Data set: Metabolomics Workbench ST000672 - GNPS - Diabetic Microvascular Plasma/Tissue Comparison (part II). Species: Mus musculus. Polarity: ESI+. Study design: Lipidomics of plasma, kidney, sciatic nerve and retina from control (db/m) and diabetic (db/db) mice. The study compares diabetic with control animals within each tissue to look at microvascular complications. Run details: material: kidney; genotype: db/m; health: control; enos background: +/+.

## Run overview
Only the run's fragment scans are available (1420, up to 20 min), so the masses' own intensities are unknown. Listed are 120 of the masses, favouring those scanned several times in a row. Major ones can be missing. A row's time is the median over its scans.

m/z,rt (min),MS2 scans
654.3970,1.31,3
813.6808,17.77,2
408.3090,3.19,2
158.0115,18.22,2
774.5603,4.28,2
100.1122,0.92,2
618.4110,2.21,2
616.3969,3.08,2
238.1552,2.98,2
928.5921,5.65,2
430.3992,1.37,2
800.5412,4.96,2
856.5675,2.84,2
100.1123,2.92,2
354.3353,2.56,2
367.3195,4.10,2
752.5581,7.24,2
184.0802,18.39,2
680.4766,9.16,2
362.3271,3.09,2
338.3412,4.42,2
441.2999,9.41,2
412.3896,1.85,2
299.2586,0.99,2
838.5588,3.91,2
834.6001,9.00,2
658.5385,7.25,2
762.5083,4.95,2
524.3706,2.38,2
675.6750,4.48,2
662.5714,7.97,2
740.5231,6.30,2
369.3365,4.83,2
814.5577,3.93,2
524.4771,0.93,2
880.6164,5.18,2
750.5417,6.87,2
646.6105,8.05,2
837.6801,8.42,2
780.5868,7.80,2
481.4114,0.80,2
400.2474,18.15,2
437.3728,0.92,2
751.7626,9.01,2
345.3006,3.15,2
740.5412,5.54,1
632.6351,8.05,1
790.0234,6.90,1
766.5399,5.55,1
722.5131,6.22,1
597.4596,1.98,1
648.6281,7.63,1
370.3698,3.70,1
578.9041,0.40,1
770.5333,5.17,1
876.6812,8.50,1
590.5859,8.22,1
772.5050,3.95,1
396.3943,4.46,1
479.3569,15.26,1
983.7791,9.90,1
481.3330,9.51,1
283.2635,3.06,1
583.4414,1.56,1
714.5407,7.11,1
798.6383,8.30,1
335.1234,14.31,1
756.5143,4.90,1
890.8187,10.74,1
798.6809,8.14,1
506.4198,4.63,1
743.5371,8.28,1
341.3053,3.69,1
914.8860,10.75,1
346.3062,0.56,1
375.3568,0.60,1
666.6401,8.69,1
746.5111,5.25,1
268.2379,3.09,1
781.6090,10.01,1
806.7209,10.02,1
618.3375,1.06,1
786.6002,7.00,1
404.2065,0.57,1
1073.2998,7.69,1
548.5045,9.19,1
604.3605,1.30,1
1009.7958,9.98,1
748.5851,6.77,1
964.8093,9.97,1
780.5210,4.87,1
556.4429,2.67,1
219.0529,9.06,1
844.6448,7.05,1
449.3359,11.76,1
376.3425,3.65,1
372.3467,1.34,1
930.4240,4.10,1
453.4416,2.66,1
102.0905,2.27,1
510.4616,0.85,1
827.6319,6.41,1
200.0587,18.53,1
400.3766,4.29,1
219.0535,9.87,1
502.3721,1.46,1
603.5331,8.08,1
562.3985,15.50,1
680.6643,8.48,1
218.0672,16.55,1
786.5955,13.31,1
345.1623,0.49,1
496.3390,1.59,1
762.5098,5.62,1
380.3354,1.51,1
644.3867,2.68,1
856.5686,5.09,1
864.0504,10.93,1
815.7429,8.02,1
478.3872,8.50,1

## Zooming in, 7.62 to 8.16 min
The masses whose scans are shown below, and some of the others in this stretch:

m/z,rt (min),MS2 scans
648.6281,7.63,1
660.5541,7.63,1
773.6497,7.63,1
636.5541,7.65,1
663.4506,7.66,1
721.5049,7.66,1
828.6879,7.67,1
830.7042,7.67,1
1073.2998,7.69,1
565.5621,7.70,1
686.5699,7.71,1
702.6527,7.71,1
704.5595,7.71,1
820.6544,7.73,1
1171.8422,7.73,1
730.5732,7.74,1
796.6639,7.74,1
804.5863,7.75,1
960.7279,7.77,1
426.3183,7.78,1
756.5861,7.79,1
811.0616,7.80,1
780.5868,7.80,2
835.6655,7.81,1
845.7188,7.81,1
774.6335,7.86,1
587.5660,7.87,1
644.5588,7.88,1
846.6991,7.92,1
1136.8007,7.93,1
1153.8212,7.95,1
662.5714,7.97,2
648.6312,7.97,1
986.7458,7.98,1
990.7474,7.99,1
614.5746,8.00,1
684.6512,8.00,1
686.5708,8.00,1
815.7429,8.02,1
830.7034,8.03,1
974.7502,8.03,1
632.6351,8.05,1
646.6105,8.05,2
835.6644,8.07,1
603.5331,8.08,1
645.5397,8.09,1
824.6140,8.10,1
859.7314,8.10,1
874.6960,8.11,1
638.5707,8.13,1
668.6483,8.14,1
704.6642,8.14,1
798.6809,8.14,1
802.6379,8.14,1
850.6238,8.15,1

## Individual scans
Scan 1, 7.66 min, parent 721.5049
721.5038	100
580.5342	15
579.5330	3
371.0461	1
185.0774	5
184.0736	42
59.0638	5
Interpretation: Ion formula probably C44H70N2O4P+. This ion alone may not settle the call. Confidence 0.69.

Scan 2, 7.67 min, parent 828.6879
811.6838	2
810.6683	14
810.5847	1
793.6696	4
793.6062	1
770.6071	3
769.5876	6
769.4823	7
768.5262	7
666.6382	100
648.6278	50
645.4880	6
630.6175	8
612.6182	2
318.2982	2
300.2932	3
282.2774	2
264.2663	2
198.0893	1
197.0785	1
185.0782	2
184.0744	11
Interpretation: Tentatively the lipid HexCer 42:1;O3 (C48H93NO9, [M+H]+). Confidence 0.53.
Assigned peaks: 666.6382 C42H84NO4+; 648.6278 C42H82NO3+; 630.6175 C42H80NO2+

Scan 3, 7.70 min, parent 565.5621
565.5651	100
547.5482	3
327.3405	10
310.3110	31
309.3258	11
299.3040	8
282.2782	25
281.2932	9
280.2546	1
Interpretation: [M+H]+ of C36H72N2O2; probably N-[2-(hexadecanoylamino)ethyl]octadecanamide, CCCCCCCCCCCCCCCCCC(=O)NCCNC(=O)CCCCCCCCCCCCCCC or a near isomer. Confidence 0.73.
Assigned peaks: 565.5651 C36H73N2O2+ precursor; 310.3110 C20H40NO+; 309.3258 C20H41N2+; 282.2782 C18H36NO+

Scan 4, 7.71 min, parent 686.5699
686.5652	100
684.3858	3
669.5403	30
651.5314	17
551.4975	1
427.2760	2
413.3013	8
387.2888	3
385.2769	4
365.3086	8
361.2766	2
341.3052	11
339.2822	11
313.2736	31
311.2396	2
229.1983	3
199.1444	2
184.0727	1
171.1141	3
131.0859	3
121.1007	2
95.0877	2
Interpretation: Precursor ion composition C43H76NO5+; no structure assigned.
Assigned peaks: 387.2888 C25H39O3+; 385.2769 C25H37O3+; 361.2766 C23H37O3+; 341.3052 C21H41O3+; 313.2736 C19H37O3+; 311.2396 C22H31O+; 131.0859 C10H11+; 121.1007 C9H13+

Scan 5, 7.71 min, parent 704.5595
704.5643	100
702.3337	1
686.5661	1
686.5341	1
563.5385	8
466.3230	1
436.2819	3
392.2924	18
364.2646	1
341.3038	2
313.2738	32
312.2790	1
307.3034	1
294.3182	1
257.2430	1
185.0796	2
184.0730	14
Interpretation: Ion formula C39H79NO7P+; adduct and structure open. Confidence 1.00.
Assigned peaks: 704.5643 C39H79NO7P+ precursor; 563.5385 C37H71O3+; 436.2819 C21H43NO6P+; 392.2924 C20H43NO4P+; 341.3038 C21H41O3+; 313.2738 C19H37O3+

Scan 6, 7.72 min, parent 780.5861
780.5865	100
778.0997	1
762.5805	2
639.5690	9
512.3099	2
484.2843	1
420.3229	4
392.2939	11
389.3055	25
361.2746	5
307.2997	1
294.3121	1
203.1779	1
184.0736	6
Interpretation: Ion formula C45H83NO7P+; adduct and structure open. Confidence 1.00.
Assigned peaks: 780.5865 C45H83NO7P+ precursor; 762.5805 C45H81NO6P+ (H2O lost); 639.5690 C43H75O3+; 420.3229 C22H47NO4P+; 389.3055 C25H41O3+; 361.2746 C23H37O3+; 307.2997 C21H39O+

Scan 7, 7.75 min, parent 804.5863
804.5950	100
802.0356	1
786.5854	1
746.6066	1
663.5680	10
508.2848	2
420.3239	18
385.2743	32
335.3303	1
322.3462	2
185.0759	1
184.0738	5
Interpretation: Ion formula C47H83NO7P+; adduct and structure open. Confidence 0.95.
Assigned peaks: 804.5950 C47H83NO7P+ precursor; 786.5854 C47H81NO6P+ (H2O lost); 508.2848 C27H43NO6P+; 420.3239 C22H47NO4P+; 335.3303 C23H43O+; 322.3462 C22H44N+

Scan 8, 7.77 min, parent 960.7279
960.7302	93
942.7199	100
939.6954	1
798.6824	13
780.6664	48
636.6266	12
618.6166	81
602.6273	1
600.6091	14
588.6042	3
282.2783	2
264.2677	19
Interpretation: Ion C53H102NO13+, likely [M+H]+ of C53H101NO13; structure open. Confidence 1.00.
Assigned peaks: 960.7302 C53H102NO13+ precursor; 942.7199 C53H100NO12+ (H2O lost); 798.6824 C47H92NO8+; 780.6664 C51H88O5+•; 636.6266 C41H82NO3+; 618.6166 C41H80NO2+; 600.6091 C41H78NO+; 264.2677 C18H34N+

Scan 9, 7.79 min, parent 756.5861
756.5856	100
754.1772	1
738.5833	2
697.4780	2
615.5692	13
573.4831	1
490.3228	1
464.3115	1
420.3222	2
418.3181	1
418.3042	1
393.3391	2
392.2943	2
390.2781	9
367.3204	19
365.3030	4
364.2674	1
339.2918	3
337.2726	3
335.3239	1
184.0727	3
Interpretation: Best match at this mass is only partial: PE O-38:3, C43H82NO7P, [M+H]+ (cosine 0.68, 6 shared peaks). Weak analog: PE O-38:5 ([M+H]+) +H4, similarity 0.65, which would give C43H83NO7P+. No formula scored well. Precursor loses C2H8NO4P to 615.5692.

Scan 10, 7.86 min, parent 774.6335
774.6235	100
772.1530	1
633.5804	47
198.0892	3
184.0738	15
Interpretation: Tentatively the lipid PC O-36:1 (C44H88NO7P, [M+H]+). This scan alone may not settle the call. Confidence 0.67.
Assigned peaks: 633.5804 C41H77O4+; 198.0892 C6H17NO4P+

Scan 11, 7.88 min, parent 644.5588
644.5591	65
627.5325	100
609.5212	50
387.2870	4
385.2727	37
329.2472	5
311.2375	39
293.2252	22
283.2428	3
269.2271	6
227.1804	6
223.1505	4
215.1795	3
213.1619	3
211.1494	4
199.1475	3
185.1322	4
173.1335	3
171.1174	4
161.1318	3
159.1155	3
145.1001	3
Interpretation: Ion formula probably C41H74NO4+.
Assigned peaks: 644.5591 C41H74NO4+ precursor; 627.5325 C41H71O4+ (NH3 lost); 329.2472 C22H33O2+; 311.2375 C22H31O+; 293.2252 C22H29+; 269.2271 C20H29+; 227.1804 C17H23+

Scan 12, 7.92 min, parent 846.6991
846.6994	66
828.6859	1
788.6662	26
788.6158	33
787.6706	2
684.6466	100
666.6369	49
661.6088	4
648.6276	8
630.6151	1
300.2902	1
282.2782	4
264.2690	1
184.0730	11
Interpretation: Ion C48H96NO10+, likely [M+H]+ of C48H95NO10; structure open. Confidence 0.96. Class: Sphingolipids.
Assigned peaks: 846.6994 C48H96NO10+ precursor; 788.6662 C45H90NO9+ (C3H6O lost); 684.6466 C46H84O3+•; 666.6369 C42H84NO4+; 648.6276 C42H82NO3+; 282.2782 C18H36NO+

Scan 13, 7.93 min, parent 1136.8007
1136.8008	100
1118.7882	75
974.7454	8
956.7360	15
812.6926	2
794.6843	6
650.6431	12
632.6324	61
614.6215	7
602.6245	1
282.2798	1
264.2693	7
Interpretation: Ion C60H114NO18+, likely [M+H]+ of C60H113NO18; structure open. Confidence 0.97.
Assigned peaks: 1136.8008 C60H114NO18+ precursor; 1118.7882 C60H112NO17+ (H2O lost); 974.7454 C58H102O11+•; 794.6843 C48H92NO7+; 650.6431 C42H84NO3+; 632.6324 C42H82NO2+; 264.2693 C18H34N+
Candidates for C60H113NO18 [M+H]+, with the chance of each: CCCCCCCCCCCCCC=CC(O)C(COC1OC(COC2OC(CO)C(OC3OC(CO)C(O)C(O)C3O)C(O)C2O)C(O)C(O)C1O)NC(=O)CCCCCCCCCCCCCCCCCCCCCCC 0.23; CCCCCCCCCCCCCC=CC(O)C(COC1OC(CO)C(O)C(OC2OC(CO)C(O)C(O)C2O)C1OC1OC(CO)C(O)C(O)C1O)NC(=O)CCCCCCCCCCCCCCCCCCCCCCC 0.12; CCCCCCCCCCCCCC=CC(O)C(COC1OC(CO)C(OC2OC(CO)C(OC3OC(CO)C(O)C(O)C3O)C(O)C2O)C(O)C1O)NC(=O)CCCCCCCCCCCCCCCCCCCCCCC 0.12; iGb3Cer d18:1/24:0, CCCCCCCCCCCCCC=CC(O)C(COC1OC(CO)C(OC2OC(CO)C(O)C(OC3OC(CO)C(O)C(O)C3O)C2O)C(O)C1O)NC(=O)CCCCCCCCCCCCCCCCCCCCCCC 0.05; none of these 0.48

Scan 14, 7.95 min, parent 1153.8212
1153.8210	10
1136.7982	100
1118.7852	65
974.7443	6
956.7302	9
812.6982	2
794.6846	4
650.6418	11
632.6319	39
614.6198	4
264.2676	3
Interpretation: Comes out with scan 13, and together they fit one molecule, C60H113NO18, as [M+H]+ there and [M+NH4]+ here. The ion is then C60H117N2O18+.
Assigned peaks: 1153.8210 C60H117N2O18+ precursor; 1136.7982 C60H114NO18+ (NH3 lost); 956.7302 C50H102NO15+; 794.6846 C48H92NO7+; 650.6418 C42H84NO3+
Candidates for C60H113NO18 [M+NH4]+, with the chance of each: CCCCCCCCCCCCCC=CC(O)C(COC1OC(CO)C(O)C(OC2OC(CO)C(O)C(O)C2O)C1OC1OC(CO)C(O)C(O)C1O)NC(=O)CCCCCCCCCCCCCCCCCCCCCCC 0.18; iGb3Cer d18:0/24:1, CCCCCCCCC=CCCCCCCCCCCCCCC(=O)NC(COC1OC(CO)C(OC2OC(CO)C(O)C(OC3OC(CO)C(O)C(O)C3O)C2O)C(O)C1O)C(O)CCCCCCCCCCCCCCC 0.13; CCCCCCCCCCCCCC=CC(O)C(COC1OC(CO)C(OC2OC(CO)C(OC3OC(CO)C(O)C(O)C3O)C(O)C2O)C(O)C1O)NC(=O)CCCCCCCCCCCCCCCCCCCCCCC 0.11; CCCCCCCCCCCCCCCCCCCCCCCCCCCCCCCCCC=CC(O)C(COC1OC(CO)C(OC2OC(CO)C(OC3OC(CO)C(O)C(O)C3O)C(O)C2O)C(O)C1O)NC(=O)CCC 0.07; CCCCCCCCCCCCCC=CC(O)C(COC1OC(COC2OC(CO)C(OC3OC(CO)C(O)C(O)C3O)C(O)C2O)C(O)C(O)C1O)NC(=O)CCCCCCCCCCCCCCCCCCCCCCC 0.05; none of these 0.46

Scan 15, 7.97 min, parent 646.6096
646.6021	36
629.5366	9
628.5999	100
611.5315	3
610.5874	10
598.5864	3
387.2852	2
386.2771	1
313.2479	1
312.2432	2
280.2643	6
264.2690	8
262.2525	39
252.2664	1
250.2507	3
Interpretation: Ion formula C42H80NO3+; adduct and structure open. This scan alone may not settle the call.

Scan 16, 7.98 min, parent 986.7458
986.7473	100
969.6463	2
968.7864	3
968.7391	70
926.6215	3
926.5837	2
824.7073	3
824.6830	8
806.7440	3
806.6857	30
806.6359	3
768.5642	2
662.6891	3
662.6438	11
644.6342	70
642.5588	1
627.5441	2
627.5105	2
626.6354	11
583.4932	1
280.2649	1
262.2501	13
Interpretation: Ion C55H104NO13+, likely [M+H]+ of C55H103NO13; structure open. Confidence 0.96. Class: Sphingolipids.
Assigned peaks: 986.7473 C55H104NO13+ precursor; 968.7391 C55H102NO12+ (H2O lost); 806.7440 C54H96NO3+; 806.6857 C49H92NO7+; 806.6359 C44H88NO11+; 662.6438 C43H84NO3+; 644.6342 C43H82NO2+; 626.6354 C44H82O+•

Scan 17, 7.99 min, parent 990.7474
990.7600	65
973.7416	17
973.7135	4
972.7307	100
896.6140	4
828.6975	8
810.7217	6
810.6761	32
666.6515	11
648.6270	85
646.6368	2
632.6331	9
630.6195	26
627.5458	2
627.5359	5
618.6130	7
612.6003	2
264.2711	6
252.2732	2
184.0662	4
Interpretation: Precursor ion composition C54H104NO14+; no structure assigned.
Assigned peaks: 990.7600 C54H104NO14+ precursor; 973.7416 C54H103NO13+•; 972.7307 C54H102NO13+ (H2O lost); 828.6975 C48H94NO9+; 810.7217 C49H96NO7+; 810.6761 C52H90O6+•; 648.6270 C42H82NO3+; 632.6331 C42H82NO2+; 630.6195 C42H80NO2+; 264.2711 C18H34N+

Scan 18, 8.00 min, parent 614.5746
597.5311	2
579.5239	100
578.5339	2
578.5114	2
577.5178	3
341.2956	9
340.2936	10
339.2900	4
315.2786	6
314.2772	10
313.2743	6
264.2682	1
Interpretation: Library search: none. Candidate ion formulas, none certain: C37H76NO5+ 0.28.

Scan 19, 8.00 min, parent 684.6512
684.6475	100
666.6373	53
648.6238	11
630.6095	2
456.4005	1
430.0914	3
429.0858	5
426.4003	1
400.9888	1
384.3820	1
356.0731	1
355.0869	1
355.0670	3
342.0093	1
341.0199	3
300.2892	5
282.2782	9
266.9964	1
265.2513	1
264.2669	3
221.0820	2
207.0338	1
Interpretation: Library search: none. Candidate ion formulas, none certain: C42H86NO5+ 0.94. The first would be C42H85NO5 as [M+H]+. Assuming C42H86NO5+: fragment formulas: 666.6373 C42H84NO4+, 630.6095 C38H80NO5+, 300.2892 C18H38NO2+, 282.2782 C18H36NO+.

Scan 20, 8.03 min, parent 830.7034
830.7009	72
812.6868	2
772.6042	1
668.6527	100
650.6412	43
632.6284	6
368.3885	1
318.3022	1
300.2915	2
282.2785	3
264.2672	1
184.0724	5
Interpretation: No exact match. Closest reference: HexCer 42:1;O4 ([M+H]+ 844.6872), shifted by -13.9793 (+H2 -O). Ion C48H96NO9+, neutral C48H95NO9. Reads as a carbonyl reduced to CH2. The formula is firmer than the structure.
Assigned peaks: 830.7009 C48H96NO9+ precursor; 668.6527 C42H86NO4+; 650.6412 C46H82O+•; 300.2915 C18H38NO2+; 282.2785 C18H36NO+

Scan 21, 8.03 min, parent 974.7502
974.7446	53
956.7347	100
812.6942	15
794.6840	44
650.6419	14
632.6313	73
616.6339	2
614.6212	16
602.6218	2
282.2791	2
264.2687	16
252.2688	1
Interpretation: C54H103NO13, seen as [M+H]+: Hex2Cer 18:1;O2/24:0. Double-bond positions are not determined.
Assigned peaks: 974.7446 C54H104NO13+ precursor; 794.6840 C48H92NO7+; 632.6313 C42H82NO2+; 614.6212 C42H80NO+; 602.6218 C41H80NO+; 282.2791 C18H36NO+; 264.2687 C18H34N+; 252.2688 C17H34N+

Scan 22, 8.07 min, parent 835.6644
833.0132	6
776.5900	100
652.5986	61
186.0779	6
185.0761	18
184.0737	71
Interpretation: Ion C47H93N2NaO6P+, likely [M+Na]+ of C47H93N2O6P; structure open. Confidence 0.92.
Assigned peaks: 776.5900 C44H84NNaO6P+ (C3H9N lost)

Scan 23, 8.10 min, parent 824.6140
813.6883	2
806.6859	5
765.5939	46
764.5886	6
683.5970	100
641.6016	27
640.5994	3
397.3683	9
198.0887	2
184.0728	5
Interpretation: Ion formula C47H87NO8P+; adduct and structure open. Confidence 0.96.
Assigned peaks: 683.5970 C45H79O4+; 641.6016 C40H82O3P+; 397.3683 C25H49O3+

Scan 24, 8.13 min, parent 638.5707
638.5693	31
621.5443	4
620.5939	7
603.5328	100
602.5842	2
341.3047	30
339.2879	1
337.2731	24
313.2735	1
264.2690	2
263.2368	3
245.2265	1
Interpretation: diacylglycerol; DG 18:0_18:2; C39H72O5; [M+NH4]+.
Assigned peaks: 638.5693 C39H76NO5+ precursor; 603.5328 C39H71O4+ (H2O + NH3 lost); 341.3047 C21H41O3+; 337.2731 C21H37O3+

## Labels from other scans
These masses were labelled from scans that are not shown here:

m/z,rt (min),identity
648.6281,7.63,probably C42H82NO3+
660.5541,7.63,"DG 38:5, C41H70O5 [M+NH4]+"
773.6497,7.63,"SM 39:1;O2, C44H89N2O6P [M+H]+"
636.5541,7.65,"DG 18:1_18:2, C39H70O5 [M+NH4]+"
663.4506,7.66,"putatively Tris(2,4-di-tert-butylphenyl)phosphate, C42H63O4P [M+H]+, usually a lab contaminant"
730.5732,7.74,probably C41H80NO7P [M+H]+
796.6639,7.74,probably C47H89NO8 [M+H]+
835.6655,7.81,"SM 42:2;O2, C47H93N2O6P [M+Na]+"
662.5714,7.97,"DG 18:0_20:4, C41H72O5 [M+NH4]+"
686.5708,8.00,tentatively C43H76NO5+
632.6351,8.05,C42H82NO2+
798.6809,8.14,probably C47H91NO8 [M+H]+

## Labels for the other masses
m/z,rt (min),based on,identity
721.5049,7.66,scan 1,tentatively C44H70N2O4P+
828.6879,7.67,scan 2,"tentatively HexCer 42:1;O3, C48H93NO9 [M+H]+"
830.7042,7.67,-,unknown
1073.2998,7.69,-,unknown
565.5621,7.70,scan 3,"likely N-[2-(hexadecanoylamino)ethyl]octadecanamide or an isomer, C36H72N2O2 [M+H]+, usually a lab contaminant"
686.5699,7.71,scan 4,C43H76NO5+
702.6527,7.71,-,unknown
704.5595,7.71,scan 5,C39H79NO7P+
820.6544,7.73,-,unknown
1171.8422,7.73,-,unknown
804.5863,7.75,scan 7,C47H83NO7P+
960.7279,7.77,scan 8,probably C53H101NO13 [M+H]+
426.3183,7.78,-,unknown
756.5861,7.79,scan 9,unknown
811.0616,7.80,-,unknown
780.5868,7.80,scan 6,C45H83NO7P+
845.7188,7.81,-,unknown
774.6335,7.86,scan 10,"tentatively PC O-36:1, C44H88NO7P [M+H]+"
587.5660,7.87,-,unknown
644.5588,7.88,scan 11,tentatively C41H74NO4+
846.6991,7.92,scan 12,probably C48H95NO10 [M+H]+
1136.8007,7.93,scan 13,probably C60H113NO18 [M+H]+
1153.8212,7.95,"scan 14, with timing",probably [M+NH4]+ of the molecule that gives 1136.8007 (C60H113NO18)
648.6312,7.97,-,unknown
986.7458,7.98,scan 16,probably C55H103NO13 [M+H]+
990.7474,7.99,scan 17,C54H104NO14+
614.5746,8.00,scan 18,unknown
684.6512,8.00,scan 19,unknown
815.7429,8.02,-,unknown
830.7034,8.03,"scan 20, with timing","probably C48H95NO9 [M+H]+, though it may just be [M+NH4]+ of the molecule that gives 835.6644 (C47H93N2O6P)"
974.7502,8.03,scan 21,"putatively Hex2Cer 18:1;O2/24:0, C54H103NO13 [M+H]+"
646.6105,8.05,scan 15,probably C42H80NO3+
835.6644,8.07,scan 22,probably C47H93N2O6P [M+Na]+
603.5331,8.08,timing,probably [M+H-H2O]+ of the molecule that gives 638.5707 (DG 18:0_18:2)
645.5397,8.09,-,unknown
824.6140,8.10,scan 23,C47H87NO8P+
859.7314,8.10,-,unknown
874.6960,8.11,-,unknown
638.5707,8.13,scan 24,"DG 18:0_18:2, C39H72O5 [M+NH4]+"
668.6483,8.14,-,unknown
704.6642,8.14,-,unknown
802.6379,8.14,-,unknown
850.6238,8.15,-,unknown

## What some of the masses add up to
- At 7.93 min, 2 masses probably come from one molecule, C60H113NO18: 1136.8007 [M+H]+ and 1153.8212 [M+NH4]+.
- At 8.13 min, 2 masses probably come from one molecule, DG 18:0_18:2 (C39H72O5): 638.5707 [M+NH4]+ and 603.5331 [M+H-H2O]+.